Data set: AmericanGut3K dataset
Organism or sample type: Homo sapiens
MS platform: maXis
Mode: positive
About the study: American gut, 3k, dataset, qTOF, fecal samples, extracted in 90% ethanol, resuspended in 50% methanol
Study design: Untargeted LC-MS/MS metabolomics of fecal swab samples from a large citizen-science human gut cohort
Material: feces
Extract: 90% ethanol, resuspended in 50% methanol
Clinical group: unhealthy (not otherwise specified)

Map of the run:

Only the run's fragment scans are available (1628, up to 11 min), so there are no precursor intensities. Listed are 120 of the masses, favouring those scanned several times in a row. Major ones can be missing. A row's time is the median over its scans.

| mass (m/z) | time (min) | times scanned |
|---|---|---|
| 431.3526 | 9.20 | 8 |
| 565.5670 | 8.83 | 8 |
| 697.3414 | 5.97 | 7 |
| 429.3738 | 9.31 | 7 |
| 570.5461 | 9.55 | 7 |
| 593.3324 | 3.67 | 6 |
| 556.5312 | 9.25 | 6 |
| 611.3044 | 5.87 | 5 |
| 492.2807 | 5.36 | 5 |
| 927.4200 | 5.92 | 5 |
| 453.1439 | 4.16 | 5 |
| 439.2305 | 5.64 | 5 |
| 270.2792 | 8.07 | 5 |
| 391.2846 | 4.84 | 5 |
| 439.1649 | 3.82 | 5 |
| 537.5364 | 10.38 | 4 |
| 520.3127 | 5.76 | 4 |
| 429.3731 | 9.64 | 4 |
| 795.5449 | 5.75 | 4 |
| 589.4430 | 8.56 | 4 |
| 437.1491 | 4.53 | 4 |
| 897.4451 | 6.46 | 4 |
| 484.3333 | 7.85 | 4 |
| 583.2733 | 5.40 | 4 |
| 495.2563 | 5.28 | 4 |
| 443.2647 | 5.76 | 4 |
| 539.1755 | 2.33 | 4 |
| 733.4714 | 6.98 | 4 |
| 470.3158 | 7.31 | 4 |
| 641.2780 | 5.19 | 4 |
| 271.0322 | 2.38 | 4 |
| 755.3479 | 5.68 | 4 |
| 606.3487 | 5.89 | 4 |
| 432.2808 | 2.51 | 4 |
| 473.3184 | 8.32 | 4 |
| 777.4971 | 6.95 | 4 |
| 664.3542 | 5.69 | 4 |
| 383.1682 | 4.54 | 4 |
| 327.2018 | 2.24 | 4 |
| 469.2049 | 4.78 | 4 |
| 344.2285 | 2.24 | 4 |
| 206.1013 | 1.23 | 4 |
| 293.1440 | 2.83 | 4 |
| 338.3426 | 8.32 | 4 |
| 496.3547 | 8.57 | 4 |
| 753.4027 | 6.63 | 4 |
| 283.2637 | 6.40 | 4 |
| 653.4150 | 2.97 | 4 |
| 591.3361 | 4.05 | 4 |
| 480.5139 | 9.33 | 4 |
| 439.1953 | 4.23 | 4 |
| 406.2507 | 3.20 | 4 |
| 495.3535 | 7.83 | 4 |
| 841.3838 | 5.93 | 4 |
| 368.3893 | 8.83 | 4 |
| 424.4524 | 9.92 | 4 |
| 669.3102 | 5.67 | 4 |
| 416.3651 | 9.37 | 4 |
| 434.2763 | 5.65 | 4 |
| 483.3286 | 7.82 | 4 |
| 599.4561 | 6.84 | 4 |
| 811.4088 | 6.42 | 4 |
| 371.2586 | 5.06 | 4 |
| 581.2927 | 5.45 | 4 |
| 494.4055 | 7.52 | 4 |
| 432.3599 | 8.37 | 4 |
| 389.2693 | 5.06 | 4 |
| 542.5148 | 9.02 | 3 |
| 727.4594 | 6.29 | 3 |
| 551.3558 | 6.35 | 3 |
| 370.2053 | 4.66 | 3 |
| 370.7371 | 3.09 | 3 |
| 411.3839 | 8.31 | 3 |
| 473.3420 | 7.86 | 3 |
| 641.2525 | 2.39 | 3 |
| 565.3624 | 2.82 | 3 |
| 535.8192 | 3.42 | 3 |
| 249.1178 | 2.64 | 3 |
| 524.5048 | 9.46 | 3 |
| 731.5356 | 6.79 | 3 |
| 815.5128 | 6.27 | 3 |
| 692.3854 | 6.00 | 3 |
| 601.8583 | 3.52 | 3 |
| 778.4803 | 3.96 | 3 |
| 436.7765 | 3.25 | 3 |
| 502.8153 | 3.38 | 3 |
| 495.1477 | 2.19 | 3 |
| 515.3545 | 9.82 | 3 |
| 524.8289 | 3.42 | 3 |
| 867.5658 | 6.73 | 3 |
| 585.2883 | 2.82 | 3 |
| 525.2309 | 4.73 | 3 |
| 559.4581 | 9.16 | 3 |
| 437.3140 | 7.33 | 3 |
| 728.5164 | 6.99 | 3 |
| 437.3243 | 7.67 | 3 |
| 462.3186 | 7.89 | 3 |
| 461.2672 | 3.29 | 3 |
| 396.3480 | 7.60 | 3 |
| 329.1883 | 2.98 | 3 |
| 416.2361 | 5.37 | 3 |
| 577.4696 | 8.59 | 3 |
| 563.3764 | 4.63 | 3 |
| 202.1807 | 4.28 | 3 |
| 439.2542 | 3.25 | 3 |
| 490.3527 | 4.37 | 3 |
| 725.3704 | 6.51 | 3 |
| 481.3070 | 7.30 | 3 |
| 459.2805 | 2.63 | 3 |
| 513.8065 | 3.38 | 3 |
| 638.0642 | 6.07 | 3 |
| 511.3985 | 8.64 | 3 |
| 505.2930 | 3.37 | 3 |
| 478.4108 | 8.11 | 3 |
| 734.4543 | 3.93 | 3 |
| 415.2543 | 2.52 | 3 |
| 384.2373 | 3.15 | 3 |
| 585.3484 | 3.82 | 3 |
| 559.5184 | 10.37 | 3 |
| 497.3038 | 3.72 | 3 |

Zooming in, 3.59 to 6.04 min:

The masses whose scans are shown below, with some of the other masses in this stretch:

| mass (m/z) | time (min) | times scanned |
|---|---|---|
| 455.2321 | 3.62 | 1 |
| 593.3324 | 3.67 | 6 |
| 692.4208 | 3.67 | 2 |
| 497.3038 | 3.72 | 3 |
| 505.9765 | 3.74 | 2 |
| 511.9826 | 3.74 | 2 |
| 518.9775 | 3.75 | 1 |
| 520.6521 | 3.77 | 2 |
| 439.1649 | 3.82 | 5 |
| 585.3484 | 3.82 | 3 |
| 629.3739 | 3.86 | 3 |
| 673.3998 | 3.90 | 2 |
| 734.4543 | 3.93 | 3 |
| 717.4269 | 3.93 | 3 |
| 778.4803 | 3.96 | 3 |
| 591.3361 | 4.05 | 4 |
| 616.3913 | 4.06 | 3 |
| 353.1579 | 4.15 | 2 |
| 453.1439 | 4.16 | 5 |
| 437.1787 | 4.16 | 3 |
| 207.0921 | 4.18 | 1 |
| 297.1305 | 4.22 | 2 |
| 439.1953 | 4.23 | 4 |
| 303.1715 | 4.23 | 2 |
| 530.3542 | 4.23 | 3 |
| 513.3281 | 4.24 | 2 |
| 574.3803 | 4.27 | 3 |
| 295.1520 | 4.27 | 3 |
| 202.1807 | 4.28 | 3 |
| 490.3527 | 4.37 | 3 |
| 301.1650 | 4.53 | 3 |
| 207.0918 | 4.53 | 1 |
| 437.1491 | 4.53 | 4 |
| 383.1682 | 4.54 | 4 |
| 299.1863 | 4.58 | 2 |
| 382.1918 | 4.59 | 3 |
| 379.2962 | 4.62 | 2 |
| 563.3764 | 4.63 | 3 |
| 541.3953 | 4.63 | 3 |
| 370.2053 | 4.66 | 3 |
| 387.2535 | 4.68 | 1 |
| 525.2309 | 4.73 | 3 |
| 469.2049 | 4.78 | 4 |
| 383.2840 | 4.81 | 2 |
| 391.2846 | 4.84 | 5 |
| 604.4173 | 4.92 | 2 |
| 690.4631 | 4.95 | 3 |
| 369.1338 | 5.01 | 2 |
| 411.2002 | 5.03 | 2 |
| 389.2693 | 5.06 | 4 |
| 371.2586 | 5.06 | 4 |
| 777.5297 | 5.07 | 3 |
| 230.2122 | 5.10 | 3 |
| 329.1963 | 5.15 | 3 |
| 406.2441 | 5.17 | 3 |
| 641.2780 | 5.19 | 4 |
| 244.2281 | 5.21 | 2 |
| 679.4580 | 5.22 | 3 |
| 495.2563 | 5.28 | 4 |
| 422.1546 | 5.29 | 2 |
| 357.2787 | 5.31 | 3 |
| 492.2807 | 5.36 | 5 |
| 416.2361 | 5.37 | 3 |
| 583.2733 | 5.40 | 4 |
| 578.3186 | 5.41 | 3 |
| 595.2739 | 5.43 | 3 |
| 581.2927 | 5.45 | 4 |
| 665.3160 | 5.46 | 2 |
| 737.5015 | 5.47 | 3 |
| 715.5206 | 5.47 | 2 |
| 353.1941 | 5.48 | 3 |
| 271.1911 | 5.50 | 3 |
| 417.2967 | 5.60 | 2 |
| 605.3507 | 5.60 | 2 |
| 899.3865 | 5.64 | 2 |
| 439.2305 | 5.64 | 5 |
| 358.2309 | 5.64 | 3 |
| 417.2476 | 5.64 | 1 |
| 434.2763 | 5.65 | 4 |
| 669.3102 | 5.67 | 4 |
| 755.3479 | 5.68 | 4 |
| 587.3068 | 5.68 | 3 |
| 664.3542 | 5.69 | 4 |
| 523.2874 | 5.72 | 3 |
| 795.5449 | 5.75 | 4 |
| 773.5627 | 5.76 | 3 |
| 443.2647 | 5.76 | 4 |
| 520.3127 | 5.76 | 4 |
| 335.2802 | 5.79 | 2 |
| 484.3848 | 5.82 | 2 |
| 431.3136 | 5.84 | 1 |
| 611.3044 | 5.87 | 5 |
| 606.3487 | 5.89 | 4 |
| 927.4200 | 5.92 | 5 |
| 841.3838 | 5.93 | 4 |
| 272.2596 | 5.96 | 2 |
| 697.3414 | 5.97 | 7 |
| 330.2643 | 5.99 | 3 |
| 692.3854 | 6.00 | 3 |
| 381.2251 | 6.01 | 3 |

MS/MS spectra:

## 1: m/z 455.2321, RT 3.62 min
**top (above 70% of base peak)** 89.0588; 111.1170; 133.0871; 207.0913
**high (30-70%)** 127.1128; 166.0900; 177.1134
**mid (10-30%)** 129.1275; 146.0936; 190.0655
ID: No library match. Formula: undetermined. By mass alone: 127.1128 C8H15O+, 111.1170 C8H15+.

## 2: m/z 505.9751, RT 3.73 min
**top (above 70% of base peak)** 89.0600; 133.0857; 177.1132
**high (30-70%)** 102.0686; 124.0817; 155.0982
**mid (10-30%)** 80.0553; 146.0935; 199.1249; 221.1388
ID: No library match. Formula: undetermined. By mass alone: 89.0600 C4H9O2+. Commonly read as 89.0600 (polyethylene glycol unit), though other structures fit.

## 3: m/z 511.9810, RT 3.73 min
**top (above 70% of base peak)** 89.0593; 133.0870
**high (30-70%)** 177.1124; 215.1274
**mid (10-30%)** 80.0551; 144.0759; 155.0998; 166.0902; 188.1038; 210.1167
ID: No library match. Formula: undetermined. By mass alone: 89.0593 C4H9O2+. Commonly read as 89.0593 (polyethylene glycol unit), though other structures fit.

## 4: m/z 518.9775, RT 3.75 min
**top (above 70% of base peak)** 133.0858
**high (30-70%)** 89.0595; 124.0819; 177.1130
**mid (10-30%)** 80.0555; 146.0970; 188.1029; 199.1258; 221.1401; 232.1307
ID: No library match. Formula: undetermined. By mass alone: 146.0970 C10H12N+, 89.0595 C4H9O2+. Commonly read as 89.0595 (polyethylene glycol unit), though other structures fit.

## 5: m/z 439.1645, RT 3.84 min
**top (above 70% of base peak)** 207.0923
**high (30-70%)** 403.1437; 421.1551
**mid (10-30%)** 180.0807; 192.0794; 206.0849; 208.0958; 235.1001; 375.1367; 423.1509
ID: C22H24ClN6O2+; most likely C22H23ClN6O2 as [M+H]+. No structure assigned.
Ranked candidates for C22H23ClN6O2 [M+H]+:
19% CC(O)CCc1nc(Cl)c(CO)n1Cc1ccc(-c2ccccc2-c2nn[nH]n2)cc1
15% CCCC(O)c1nc(Cl)c(CO)n1Cc1ccc(-c2ccccc2-c2nn[nH]n2)cc1
66% none of these
Fragment ions:
421.1551 C22H22ClN6O+ loss of H2O
403.1437 C22H20ClN6+ loss of 2 H2O
235.1001 C13H16ClN2+
207.0923 C14H11N2+
192.0794 C8H15ClNO2+
180.0807 C13H10N+

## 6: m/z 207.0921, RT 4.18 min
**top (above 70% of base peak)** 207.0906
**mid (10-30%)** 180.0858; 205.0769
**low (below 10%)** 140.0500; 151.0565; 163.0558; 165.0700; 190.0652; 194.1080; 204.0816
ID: Tentative composition C14H11N2+.

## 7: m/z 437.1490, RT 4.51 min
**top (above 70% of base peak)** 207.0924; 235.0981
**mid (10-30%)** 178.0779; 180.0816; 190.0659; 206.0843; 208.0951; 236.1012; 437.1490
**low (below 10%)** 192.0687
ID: Level 2: Losartan carboxylic acid | C22H21ClN6O2 | [M+H]+ | CCCCc1nc(Cl)c(C(=O)O)n1Cc1ccc(-c2ccccc2-c2nn[nH]n2)cc1 No standard was run, so an isomer is possible.
Fragment ions:
437.1490 precursor
235.0981 C14H11N4+ (*Cc1ccc(-c2ccccc2-c2nn[nH]n2)cc1)
207.0924 C14H11N2+
206.0843 C14H10N2+•
190.0659 C14H8N+
180.0816 C13H10N+
178.0779 C14H10+•

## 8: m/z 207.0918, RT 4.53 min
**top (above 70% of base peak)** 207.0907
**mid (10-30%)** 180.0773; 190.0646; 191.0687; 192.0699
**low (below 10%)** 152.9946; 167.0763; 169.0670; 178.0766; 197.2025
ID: Ion formula C14H11N2+; adduct and structure open. This scan alone may not settle the call.

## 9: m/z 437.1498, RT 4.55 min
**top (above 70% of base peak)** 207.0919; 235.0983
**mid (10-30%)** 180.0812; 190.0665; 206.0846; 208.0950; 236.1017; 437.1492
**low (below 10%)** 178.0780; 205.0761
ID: Putatively Losartan carboxylic acid (C22H21ClN6O2, [M+H]+): CCCCc1nc(Cl)c(C(=O)O)n1Cc1ccc(-c2ccccc2-c2nn[nH]n2)cc1 Stereochemistry is not determined.
Fragment ions:
437.1492 precursor
235.0983 C14H11N4+ (*Cc1ccc(-c2ccccc2-c2nn[nH]n2)cc1)
207.0919 C14H11N2+
206.0846 C14H10N2+•
205.0761 C14H9N2+
190.0665 C14H8N+
180.0812 C13H10N+

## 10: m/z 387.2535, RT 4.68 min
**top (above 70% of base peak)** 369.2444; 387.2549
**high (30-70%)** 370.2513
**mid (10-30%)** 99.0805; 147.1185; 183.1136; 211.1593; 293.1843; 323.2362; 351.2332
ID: Ion formula C24H35O4+; adduct and structure open.
Ranked candidates for C24H34O4 [M+H]+:
15% 3,12-Dioxochol-4-en-24-oic Acid, CC(CCC(=O)O)C1CCC2C3CCC4=CC(=O)CCC4(C)C3CC(=O)C12C
11% 3,12-Dioxo-5beta-chol-14-en-24-oic Acid, CC(CCC(=O)O)C1CC=C2C3CCC4CC(=O)CCC4(C)C3CC(=O)C21C
10% 1,7-Dioxo-5beta-chol-2-en-24-oic acid, CC(CCC(=O)O)C1CCC2C3C(=O)CC4CC=CC(=O)C4(C)C3CCC12C
8% 7,12-Dioxochol-5-en-24-oic Acid, CC(CCC(=O)O)C1CCC2C3C(=O)C=C4CCCCC4(C)C3CC(=O)C12C
56% none of these
Fragment ions:
387.2549 precursor
370.2513 C24H34O3+•
369.2444 C24H33O3+ loss of H2O
351.2332 C24H31O2+ loss of 2 H2O
323.2362 C23H31O+ loss of CH2O2 + H2O
99.0805 C6H11O+

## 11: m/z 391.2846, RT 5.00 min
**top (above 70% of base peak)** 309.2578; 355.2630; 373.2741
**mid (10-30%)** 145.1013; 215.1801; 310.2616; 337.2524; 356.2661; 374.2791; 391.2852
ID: C24H38O4, [M+H]+: 12-Ketolithocholic acid or an isomer (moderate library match). CC(CCC(=O)O)C1CCC2C3CCC4CC(O)CCC4(C)C3CC(=O)C12C.
Fragment ions:
391.2852 precursor
373.2741 C24H37O3+ loss of H2O
355.2630 C24H35O2+ loss of 2 H2O
337.2524 C24H33O+ loss of 3 H2O
309.2578 C23H33+
215.1801 C16H23+ loss of C8H16O4
145.1013 C11H13+

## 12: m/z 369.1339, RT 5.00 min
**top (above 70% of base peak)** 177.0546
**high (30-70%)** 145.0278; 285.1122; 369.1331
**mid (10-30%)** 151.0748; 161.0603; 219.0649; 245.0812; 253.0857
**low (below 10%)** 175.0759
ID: [M+H]+ of curcumin (C21H20O6); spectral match. COc1cc(C=CC(=O)CC(=O)C=Cc2ccc(O)c(OC)c2)ccc1O The isomer COc1cc(C=CC(=O)C=C(O)C=Cc2ccc(O)c(OC)c2)ccc1O fits about as well.
Fragment ions:
369.1331 precursor
285.1122 C17H17O4+ loss of C4H4O2
253.0857 C16H13O3+ loss of C5H8O3
245.0812 C14H13O4+ loss of C7H8O2
219.0649 C12H11O4+ loss of C9H10O2
177.0546 C10H9O3+ loss of C11H12O3
175.0759 C11H11O2+ loss of C10H10O4
161.0603 C10H9O2+
151.0748 C9H11O2+
145.0278 C9H5O2+

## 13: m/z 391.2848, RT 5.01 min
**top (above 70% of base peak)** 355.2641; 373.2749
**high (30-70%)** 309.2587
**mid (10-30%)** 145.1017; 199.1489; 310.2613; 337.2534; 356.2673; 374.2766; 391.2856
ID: Level 2: 12-Ketolithocholic acid | C24H38O4 | [M+H]+ | CC(CCC(=O)O)C1CCC2C3CCC4CC(O)CCC4(C)C3CC(=O)C12C Stereochemistry is not determined.
Fragment ions:
391.2856 precursor
373.2749 C24H37O3+ loss of H2O
355.2641 C24H35O2+ loss of 2 H2O
337.2534 C24H33O+ loss of 3 H2O
309.2587 C23H33+
199.1489 C15H19+ loss of C9H20O4
145.1017 C11H13+

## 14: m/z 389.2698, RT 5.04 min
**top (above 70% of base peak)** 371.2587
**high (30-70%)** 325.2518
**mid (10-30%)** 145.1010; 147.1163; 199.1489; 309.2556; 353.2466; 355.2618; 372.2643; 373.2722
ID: Ion formula C24H37O4+; adduct and structure open.
Fragment ions:
371.2587 C24H35O3+ loss of H2O
353.2466 C24H33O2+ loss of 2 H2O
325.2518 C23H33O+ loss of CH2O2 + H2O
199.1489 C15H19+ loss of C9H18O4
147.1163 C11H15+
145.1010 C11H13+

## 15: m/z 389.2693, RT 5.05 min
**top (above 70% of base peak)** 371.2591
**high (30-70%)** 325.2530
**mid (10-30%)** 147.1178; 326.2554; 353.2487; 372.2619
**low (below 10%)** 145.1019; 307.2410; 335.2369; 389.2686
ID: Ion formula C24H37O4+; adduct and structure open.
Fragment ions:
389.2686 precursor
371.2591 C24H35O3+ loss of H2O
353.2487 C24H33O2+ loss of 2 H2O
335.2369 C24H31O+ loss of 3 H2O
325.2530 C23H33O+ loss of CH2O2 + H2O
307.2410 C23H31+
147.1178 C11H15+
145.1019 C11H13+

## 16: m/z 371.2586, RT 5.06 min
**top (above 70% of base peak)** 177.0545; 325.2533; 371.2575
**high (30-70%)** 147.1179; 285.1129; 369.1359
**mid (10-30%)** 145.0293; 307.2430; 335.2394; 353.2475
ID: Ion formula C24H35O3+; adduct and structure open.
Fragment ions:
371.2575 precursor
353.2475 C24H33O2+ loss of H2O
335.2394 C24H31O+ loss of 2 H2O
325.2533 C23H33O+ loss of CH2O2
307.2430 C23H31+ loss of CH2O2 + H2O
177.0545 C10H9O3+ loss of C14H26
147.1179 C11H15+
145.0293 C9H5O2+

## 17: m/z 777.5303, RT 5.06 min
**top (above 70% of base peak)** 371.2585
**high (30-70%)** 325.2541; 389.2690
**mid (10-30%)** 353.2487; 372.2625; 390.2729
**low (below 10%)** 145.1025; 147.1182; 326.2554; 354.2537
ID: Ion formula C48H73O8+; adduct and structure open.
Fragment ions:
389.2690 C24H37O4+
371.2585 C24H35O3+
353.2487 C24H33O2+
325.2541 C23H33O+

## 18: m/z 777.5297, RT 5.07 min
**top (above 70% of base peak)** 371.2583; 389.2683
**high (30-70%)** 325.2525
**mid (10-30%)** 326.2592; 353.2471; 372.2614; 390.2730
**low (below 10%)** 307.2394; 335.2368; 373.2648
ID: Ion formula C48H73O8+; adduct and structure open.
Fragment ions:
389.2683 C24H37O4+
371.2583 C24H35O3+
353.2471 C24H33O2+
335.2368 C24H31O+
326.2592 C23H34O+•
325.2525 C23H33O+

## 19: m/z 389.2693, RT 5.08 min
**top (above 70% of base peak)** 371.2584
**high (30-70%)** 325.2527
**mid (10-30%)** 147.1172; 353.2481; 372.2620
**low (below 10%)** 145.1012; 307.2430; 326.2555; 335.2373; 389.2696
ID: Ion formula C24H37O4+; adduct and structure open. Class: Steroids and steroid derivatives.
Fragment ions:
389.2696 precursor
371.2584 C24H35O3+ loss of H2O
353.2481 C24H33O2+ loss of 2 H2O
335.2373 C24H31O+ loss of 3 H2O
325.2527 C23H33O+ loss of CH2O2 + H2O
307.2430 C23H31+
147.1172 C11H15+
145.1012 C11H13+

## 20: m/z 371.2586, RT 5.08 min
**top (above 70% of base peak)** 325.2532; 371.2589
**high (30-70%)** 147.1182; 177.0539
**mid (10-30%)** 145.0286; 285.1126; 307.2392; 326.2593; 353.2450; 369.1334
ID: Ion formula C24H35O3+; adduct and structure open.
Fragment ions:
371.2589 precursor
325.2532 C23H33O+ loss of CH2O2
177.0539 C10H9O3+ loss of C14H26
145.0286 C9H5O2+

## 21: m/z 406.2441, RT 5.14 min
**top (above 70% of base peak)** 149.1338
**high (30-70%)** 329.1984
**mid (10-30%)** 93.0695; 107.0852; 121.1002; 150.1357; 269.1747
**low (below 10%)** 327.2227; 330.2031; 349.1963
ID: C19H36NO8+; most likely C19H32O8 as [M+NH4]+. No structure assigned.
Fragment ions:
329.1984 C17H29O6+ loss of C2H7NO2
269.1747 C15H25O4+ loss of C4H11NO4
149.1338 C11H17+
107.0852 C8H11+
93.0695 C7H9+

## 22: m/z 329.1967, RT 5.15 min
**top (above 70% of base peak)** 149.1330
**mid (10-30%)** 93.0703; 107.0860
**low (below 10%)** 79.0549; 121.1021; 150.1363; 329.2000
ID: C17H29O6+; most likely C17H28O6 as [M+H]+. No structure assigned.
Fragment ions:
329.2000 precursor
149.1330 C11H17+ loss of C6H12O6
121.1021 C9H13+
107.0860 C8H11+
93.0703 C7H9+
79.0549 C6H7+

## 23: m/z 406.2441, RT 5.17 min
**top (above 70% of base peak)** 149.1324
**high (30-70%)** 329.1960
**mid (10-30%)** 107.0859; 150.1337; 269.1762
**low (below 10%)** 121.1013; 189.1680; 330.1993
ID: C19H36NO8+; most likely C19H32O8 as [M+NH4]+. No structure assigned. Class: Carboxylic acids and derivatives.
Fragment ions:
329.1960 C17H29O6+ loss of C2H7NO2
269.1762 C15H25O4+ loss of C4H11NO4
149.1324 C11H17+
121.1013 C9H13+
107.0859 C8H11+

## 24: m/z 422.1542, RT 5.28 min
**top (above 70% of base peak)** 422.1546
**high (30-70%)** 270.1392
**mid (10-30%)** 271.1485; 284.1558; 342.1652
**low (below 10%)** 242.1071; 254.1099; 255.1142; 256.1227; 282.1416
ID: Tentatively CC(C)c1nc(N(C)S(C)(=O)=O)nc(-c2ccc(F)cc2)c1C=CC1OCCO1 or a related isomer (C20H24FN3O4S, [M+H]+).
Fragment ions:
422.1546 precursor
284.1558 C17H19FN3+ loss of C3H6O4S
282.1416 C17H17FN3+ loss of C3H8O4S
270.1392 C16H17FN3+ loss of C4H8O4S
254.1099 C15H13FN3+ loss of C5H12O4S
242.1071 C11H15FN2O3+•

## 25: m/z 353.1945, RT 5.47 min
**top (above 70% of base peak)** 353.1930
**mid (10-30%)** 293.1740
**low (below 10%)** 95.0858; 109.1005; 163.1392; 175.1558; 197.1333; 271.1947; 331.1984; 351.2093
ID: Tentative composition C17H30NaO6+. This scan alone may not settle the call.

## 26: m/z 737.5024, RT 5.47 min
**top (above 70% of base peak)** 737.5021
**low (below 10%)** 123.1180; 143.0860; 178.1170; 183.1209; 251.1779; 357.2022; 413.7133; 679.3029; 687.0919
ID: Tentative composition C36H74NaO13+. This ion alone may not settle the call.

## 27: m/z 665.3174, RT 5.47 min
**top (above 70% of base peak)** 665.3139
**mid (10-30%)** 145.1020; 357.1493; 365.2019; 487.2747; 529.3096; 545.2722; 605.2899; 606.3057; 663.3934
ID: Tentative composition C32H50NaO13+. This scan alone may not settle the call.
Fragment ions:
665.3139 precursor
487.2747 C21H43O12+ loss of C11H7NaO
357.1493 C24H21O3+
145.1020 C11H13+

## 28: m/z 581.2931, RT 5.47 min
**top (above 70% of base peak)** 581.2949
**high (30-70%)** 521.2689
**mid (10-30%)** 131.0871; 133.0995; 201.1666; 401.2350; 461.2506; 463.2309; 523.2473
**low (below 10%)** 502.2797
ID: Tentative composition C30H45O11+. This scan alone may not settle the call.

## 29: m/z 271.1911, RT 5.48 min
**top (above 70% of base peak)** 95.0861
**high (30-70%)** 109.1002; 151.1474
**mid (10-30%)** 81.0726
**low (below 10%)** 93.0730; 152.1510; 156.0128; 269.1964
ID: Tentative composition C15H27O4+. This scan alone may not settle the call.
Ranked candidates for C15H26O4 [M+H]+:
12% CC(=O)OCCC1C(C)(C)CCCC1(C)OC(C)=O
4% methyl 2-acetyloxy-1-hexylcyclopentane-1-carboxylate, CCCCCCC1(C(=O)OC)CCCC1OC(C)=O
3% (1-acetyloxy-2-hexylcyclopentyl) acetate, CCCCCCC1CCCC1(OC(C)=O)OC(C)=O
81% none of these
Fragment ions:
151.1474 C11H19+ loss of C4H8O4
95.0861 C7H11+ loss of C8H16O4

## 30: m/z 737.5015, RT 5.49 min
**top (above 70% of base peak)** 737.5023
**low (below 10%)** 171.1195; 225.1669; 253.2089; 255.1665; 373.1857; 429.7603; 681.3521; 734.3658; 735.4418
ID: Tentative composition C36H74NaO13+. This ion alone may not settle the call.

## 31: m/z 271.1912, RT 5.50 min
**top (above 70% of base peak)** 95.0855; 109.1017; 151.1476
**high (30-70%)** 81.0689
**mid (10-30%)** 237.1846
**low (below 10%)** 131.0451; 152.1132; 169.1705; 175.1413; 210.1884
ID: C15H27O4+; most likely C15H26O4 as [M+H]+. No structure assigned. This scan alone may not settle the call.
Fragment ions:
151.1476 C11H19+ loss of C4H8O4
109.1017 C8H13+ loss of C7H14O4
95.0855 C7H11+ loss of C8H16O4

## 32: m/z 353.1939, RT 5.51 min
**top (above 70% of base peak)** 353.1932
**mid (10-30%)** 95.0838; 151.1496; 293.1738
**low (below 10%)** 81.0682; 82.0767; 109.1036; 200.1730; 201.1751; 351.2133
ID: Ion formula C17H30NaO6+; adduct and structure open. This scan alone may not settle the call.
Fragment ions:
353.1932 precursor
293.1738 C15H26NaO4+ loss of C2H4O2

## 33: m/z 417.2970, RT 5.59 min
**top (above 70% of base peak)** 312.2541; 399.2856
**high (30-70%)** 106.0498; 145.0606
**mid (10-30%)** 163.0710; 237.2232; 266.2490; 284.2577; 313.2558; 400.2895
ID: C21H41N2O6+; most likely C21H40N2O6 as [M+H]+. No structure assigned.
Ranked candidates for C21H40N2O6 [M+H]+:
20% CCCCCCCCCCCCCC(O)CC(=O)NCC(=O)NC(CO)C(=O)O (in silico)
4% CC(C)CCCCCCCCCCC(O)CC(=O)NCC(=O)NC(CO)C(=O)O (in silico)
76% none of these
Fragment ions:
399.2856 C21H39N2O5+ loss of H2O
312.2541 C18H34NO3+ loss of C3H7NO3
284.2577 C17H34NO2+ loss of C4H7NO4
266.2490 C17H32NO+ loss of C4H9NO5
237.2232 C16H29O+ loss of C5H12N2O5
163.0710 C5H11N2O4+
145.0606 C5H9N2O3+
106.0498 C3H8NO3+

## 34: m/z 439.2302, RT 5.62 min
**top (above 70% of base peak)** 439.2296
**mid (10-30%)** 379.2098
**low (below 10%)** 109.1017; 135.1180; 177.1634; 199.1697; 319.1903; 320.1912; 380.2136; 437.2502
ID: C21H36NaO8+; most likely C21H36O8 as [M+Na]+. No structure assigned.
Fragment ions:
439.2296 precursor
379.2098 C19H32NaO6+ loss of C2H4O2
199.1697 C12H23O2+
177.1634 C13H21+
135.1180 C10H15+
109.1017 C8H13+

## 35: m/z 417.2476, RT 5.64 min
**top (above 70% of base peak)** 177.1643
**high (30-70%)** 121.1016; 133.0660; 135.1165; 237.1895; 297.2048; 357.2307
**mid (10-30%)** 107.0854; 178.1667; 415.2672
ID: Elutes with scan 34, and the two masses fit one molecule, C21H36O8, as [M+Na]+ there and [M+H]+ here. The ion is then C21H37O8+.
Fragment ions:
297.2048 C17H29O4+ loss of C4H8O4
177.1643 C13H21+
135.1165 C10H15+
133.0660 C9H9O+
121.1016 C9H13+
107.0854 C8H11+

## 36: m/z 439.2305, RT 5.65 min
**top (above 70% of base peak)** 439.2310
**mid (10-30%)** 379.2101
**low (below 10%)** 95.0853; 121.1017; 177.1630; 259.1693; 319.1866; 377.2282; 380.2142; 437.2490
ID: C21H36NaO8+; most likely C21H36O8 as [M+Na]+. No structure assigned.
Fragment ions:
439.2310 precursor
379.2101 C19H32NaO6+ loss of C2H4O2
377.2282 C20H34NaO5+ loss of CH2O3
319.1866 C17H28NaO4+ loss of C4H8O4
177.1630 C13H21+
121.1017 C9H13+
95.0853 C7H11+

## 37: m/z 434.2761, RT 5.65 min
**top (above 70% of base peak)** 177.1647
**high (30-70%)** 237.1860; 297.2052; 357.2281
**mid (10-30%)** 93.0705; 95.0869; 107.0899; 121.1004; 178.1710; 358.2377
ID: Appears at about the same time as scan 34, and together they fit one molecule, C21H36O8, as [M+Na]+ there and [M+NH4]+ here. The ion is then C21H40NO8+.
Ranked candidates for C21H36O8 [M+NH4]+:
7% [7-acetyloxy-4,4-bis(3-acetyloxypropyl)heptyl] acetate, CC(=O)OCCCC(CCCOC(C)=O)(CCCOC(C)=O)CCCOC(C)=O
5% [(2S,3S,4R)-2,3,4-triacetyloxytridecyl] acetate, CCCCCCCCCC(OC(C)=O)C(OC(C)=O)C(COC(C)=O)OC(C)=O
88% none of these
Fragment ions:
357.2281 C19H33O6+ loss of C2H7NO2
297.2052 C17H29O4+ loss of C4H11NO4
237.1860 C15H25O2+ loss of C6H15NO6
177.1647 C13H21+
121.1004 C9H13+
93.0705 C7H9+

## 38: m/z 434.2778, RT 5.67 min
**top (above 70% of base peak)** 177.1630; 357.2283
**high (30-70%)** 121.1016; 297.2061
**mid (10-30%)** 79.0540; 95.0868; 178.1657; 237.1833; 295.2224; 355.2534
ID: Appears at about the same time as scan 34, and together they fit one molecule, C21H36O8, as [M+Na]+ there and [M+NH4]+ here. That would make the ion C21H40NO8+.
Ranked candidates for C21H36O8 [M+NH4]+:
7% [7-acetyloxy-4,4-bis(3-acetyloxypropyl)heptyl] acetate, CC(=O)OCCCC(CCCOC(C)=O)(CCCOC(C)=O)CCCOC(C)=O
5% [(2S,3S,4R)-2,3,4-triacetyloxytridecyl] acetate, CCCCCCCCCC(OC(C)=O)C(OC(C)=O)C(COC(C)=O)OC(C)=O
88% none of these
Fragment ions:
357.2283 C19H33O6+ loss of C2H7NO2
297.2061 C17H29O4+ loss of C4H11NO4
177.1630 C13H21+
121.1016 C9H13+
79.0540 C6H7+

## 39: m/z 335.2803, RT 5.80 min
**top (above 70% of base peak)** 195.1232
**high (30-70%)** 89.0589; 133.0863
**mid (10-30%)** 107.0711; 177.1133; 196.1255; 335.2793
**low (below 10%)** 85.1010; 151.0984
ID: Tentatively 2-[2-[2-(2-decoxyethoxy)ethoxy]ethoxy]ethanol, CCCCCCCCCCOCCOCCOCCOCCO or a related isomer (C18H38O5, [M+H]+).
Fragment ions:
335.2793 precursor
195.1232 C8H19O5+ loss of C10H20
107.0711 C4H11O3+
85.1010 C6H13+

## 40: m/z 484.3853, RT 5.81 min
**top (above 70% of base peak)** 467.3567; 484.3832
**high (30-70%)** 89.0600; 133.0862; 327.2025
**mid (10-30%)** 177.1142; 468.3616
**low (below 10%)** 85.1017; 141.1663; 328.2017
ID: Ion formula C24H54NO8+; adduct and structure open.
Fragment ions:
484.3832 precursor
467.3567 C24H51O8+ loss of NH3
327.2025 C14H31O8+ loss of C10H23N
177.1142 C11H15NO+•
89.0600 C4H9O2+
85.1017 C6H13+

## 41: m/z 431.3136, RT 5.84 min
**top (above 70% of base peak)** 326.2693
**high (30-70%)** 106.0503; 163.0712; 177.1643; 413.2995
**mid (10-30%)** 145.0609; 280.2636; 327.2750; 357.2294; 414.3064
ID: C22H43N2O6+; most likely C22H42N2O6 as [M+H]+. No structure assigned. Class: Carboxylic acids and derivatives.
Ranked candidates for C22H42N2O6 [M+H]+:
22% N-3-hydroxy-13-methyl-hexadecanoyl glycyl-serine, CC(C)CCCCCCCCCCCC(O)CC(=O)NCC(=O)NC(CO)C(=O)O
4% CCCC(C)CCCCCCCCCC(O)CC(=O)NCC(=O)NC(CO)C(=O)O
3% CCCCCCCCCCCCCCC(O)CC(=O)NCC(=O)NC(CO)C(=O)O (in silico)
71% none of these
Fragment ions:
413.2995 C22H41N2O5+ loss of H2O
357.2294 C19H33O6+ loss of C3H10N2
326.2693 C19H36NO3+ loss of C3H7NO3
280.2636 C18H34NO+ loss of C4H9NO5
177.1643 C13H21+
163.0712 C5H11N2O4+
145.0609 C5H9N2O3+
106.0503 C3H8NO3+

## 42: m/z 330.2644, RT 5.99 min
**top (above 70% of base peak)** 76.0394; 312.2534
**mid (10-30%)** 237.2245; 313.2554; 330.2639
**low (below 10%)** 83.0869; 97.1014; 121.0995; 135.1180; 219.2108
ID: Neutral formula C18H35NO4 ([M+H]+); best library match 3-hydroxyhexadecanoyl glycine, SMILES C(CCCCC)CCCCCCCC(O)CC(=O)NCC(=O)O. Branching and double-bond position are not determined by this spectrum.
Fragment ions:
330.2639 precursor
312.2534 C18H34NO3+ loss of H2O
219.2108 C16H27+
135.1180 C10H15+
97.1014 C7H13+
76.0394 C2H6NO2+

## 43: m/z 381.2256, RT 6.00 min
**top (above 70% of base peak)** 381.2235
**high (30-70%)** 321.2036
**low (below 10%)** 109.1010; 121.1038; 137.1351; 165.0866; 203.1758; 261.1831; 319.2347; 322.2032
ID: Tentative composition C19H34NaO6+. This scan alone may not settle the call.
Fragment ions:
381.2235 precursor
321.2036 C17H30NaO4+ loss of C2H4O2
261.1831 C15H26NaO2+ loss of C4H8O4
109.1010 C8H13+

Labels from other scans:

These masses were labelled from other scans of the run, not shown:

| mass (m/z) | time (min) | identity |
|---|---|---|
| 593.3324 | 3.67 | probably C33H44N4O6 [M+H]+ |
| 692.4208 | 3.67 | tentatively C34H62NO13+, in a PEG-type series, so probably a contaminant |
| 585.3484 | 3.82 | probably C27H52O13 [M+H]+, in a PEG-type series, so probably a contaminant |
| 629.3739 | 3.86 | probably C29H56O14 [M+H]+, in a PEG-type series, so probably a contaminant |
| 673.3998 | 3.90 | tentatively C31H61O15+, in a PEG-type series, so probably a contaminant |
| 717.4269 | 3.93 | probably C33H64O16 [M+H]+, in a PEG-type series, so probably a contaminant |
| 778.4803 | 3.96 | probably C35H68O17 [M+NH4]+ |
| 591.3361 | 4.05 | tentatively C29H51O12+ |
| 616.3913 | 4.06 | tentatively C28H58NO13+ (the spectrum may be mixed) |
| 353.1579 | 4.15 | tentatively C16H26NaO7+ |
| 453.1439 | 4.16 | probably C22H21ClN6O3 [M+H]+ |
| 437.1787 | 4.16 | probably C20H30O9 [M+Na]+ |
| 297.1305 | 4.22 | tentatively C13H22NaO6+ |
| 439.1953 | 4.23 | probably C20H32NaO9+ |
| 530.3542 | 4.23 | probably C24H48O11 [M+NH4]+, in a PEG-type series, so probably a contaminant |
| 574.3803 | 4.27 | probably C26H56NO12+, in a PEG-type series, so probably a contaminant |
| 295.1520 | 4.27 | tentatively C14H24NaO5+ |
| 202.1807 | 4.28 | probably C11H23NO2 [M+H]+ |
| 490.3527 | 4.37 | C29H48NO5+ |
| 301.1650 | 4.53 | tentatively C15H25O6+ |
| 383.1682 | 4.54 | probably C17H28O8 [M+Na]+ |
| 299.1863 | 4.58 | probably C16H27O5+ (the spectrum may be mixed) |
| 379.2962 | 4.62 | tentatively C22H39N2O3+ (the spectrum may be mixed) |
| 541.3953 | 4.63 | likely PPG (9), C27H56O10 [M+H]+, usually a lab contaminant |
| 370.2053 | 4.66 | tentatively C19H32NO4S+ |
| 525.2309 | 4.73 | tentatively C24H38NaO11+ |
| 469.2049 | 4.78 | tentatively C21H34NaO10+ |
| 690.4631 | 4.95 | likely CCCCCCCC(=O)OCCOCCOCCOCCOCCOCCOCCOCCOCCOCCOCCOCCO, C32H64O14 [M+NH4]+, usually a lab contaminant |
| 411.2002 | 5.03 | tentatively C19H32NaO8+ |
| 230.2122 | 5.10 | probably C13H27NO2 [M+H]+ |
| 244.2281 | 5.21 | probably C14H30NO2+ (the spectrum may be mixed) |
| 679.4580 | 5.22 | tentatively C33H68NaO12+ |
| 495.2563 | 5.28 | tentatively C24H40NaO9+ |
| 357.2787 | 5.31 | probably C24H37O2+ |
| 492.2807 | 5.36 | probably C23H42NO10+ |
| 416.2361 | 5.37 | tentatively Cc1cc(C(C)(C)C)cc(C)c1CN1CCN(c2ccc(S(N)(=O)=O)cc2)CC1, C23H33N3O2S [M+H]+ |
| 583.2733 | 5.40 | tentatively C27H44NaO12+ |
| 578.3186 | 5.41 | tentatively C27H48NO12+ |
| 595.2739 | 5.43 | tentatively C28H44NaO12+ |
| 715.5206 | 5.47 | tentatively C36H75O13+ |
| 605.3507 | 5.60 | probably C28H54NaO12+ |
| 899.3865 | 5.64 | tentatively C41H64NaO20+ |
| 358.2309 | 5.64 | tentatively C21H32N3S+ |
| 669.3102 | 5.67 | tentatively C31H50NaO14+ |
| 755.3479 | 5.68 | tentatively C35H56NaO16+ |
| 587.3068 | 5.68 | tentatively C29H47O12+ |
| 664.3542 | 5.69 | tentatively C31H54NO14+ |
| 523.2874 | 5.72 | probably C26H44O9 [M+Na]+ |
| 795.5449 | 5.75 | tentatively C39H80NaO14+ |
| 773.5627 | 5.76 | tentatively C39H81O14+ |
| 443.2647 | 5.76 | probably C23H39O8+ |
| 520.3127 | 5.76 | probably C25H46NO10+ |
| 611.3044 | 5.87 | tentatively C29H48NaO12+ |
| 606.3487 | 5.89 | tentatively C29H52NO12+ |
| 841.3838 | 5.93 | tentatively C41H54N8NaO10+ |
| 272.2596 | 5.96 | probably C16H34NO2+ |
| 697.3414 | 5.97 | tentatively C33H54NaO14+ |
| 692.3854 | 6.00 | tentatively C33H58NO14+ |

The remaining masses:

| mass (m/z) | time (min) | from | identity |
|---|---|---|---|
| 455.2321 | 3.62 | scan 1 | unknown |
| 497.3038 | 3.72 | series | likely an ethoxylated polymer, one of a series 44.026 Da apart in neutral mass |
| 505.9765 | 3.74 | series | likely an ethoxylated polymer, one of a series 44.026 Da apart in neutral mass |
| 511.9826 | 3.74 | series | likely an ethoxylated polymer, one of a series 44.026 Da apart in neutral mass |
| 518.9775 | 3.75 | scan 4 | unknown |
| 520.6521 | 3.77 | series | likely an ethoxylated polymer, one of a series 44.026 Da apart in neutral mass |
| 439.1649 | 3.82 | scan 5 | probably C22H23ClN6O2 [M+H]+ |
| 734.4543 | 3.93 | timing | probably [M+NH4]+ of the molecule that gives 717.4269 (C33H64O16), in a PEG-type series, so probably a contaminant |
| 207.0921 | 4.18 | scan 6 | tentatively C14H11N2+ |
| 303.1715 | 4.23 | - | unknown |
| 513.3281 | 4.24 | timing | probably [M+H]+ of the molecule that gives 530.3542 (C24H48O11), in a PEG-type series, so probably a contaminant |
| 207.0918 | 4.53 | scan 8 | probably C14H11N2+ |
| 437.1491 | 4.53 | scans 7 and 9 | putatively Losartan carboxylic acid, C22H21ClN6O2 [M+H]+ |
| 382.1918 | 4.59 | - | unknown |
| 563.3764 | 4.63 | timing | probably [M+Na]+ of the molecule that gives 541.3953 (likely PPG (9)), usually a lab contaminant |
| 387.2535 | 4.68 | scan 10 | C24H35O4+ |
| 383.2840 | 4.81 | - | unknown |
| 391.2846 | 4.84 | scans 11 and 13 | putatively 12-Ketolithocholic acid, C24H38O4 [M+H]+ |
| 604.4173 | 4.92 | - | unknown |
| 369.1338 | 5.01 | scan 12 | putatively curcumin or an isomer, C21H20O6 [M+H]+ |
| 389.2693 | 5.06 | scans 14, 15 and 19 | C24H37O4+ |
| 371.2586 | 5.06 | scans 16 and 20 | C24H35O3+ |
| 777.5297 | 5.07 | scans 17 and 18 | C48H73O8+ |
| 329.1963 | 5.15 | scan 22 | probably C17H28O6 [M+H]+ |
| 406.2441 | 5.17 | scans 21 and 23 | probably C19H32O8 [M+NH4]+ |
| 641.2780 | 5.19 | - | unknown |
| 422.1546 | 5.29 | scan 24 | tentatively CC(C)c1nc(N(C)S(C)(=O)=O)nc(-c2ccc(F)cc2)c1C=CC1OCCO1 or an isomer, C20H24FN3O4S [M+H]+ |
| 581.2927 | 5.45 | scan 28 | tentatively C30H45O11+ |
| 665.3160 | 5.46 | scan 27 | tentatively C32H50NaO13+ |
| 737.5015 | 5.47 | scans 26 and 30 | tentatively C36H74NaO13+ |
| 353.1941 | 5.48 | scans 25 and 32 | tentatively C17H30NaO6+ |
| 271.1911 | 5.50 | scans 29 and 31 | probably C15H26O4 [M+H]+ |
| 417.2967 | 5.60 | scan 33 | probably C21H40N2O6 [M+H]+ |
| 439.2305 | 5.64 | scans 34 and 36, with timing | probably [M+Na]+ of the molecule that gives 417.2476 (C21H36O8) |
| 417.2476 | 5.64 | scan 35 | probably C21H36O8 [M+H]+ |
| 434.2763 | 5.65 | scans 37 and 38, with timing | probably [M+NH4]+ of the molecule that gives 417.2476 (C21H36O8) |
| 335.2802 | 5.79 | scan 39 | tentatively 2-[2-[2-(2-decoxyethoxy)ethoxy]ethoxy]ethanol or an isomer, C18H38O5 [M+H]+, usually a lab contaminant |
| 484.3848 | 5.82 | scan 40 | C24H54NO8+ |
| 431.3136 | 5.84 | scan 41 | probably C22H42N2O6 [M+H]+ |
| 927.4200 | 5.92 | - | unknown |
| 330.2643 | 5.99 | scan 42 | putatively 3-hydroxyhexadecanoyl glycine or an isomer, C18H35NO4 [M+H]+ |
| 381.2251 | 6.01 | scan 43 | tentatively C19H34NaO6+ |

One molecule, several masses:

- At 3.93 min, 2 masses probably come from one molecule, C33H64O16, in a PEG-type series, so probably a contaminant: 717.4269 [M+H]+ and 734.4543 [M+NH4]+.
- At 4.23 min, 2 masses probably come from one molecule, C24H48O11, in a PEG-type series, so probably a contaminant: 530.3542 [M+NH4]+ and 513.3281 [M+H]+.
- At 4.63 min, 2 masses probably come from one molecule, likely PPG (9) (C27H56O10), usually a lab contaminant: 541.3953 [M+H]+ and 563.3764 [M+Na]+.
- At 5.64 min, 3 masses probably come from one molecule, C21H36O8: 417.2476 [M+H]+, 439.2305 [M+Na]+ and 434.2763 [M+NH4]+.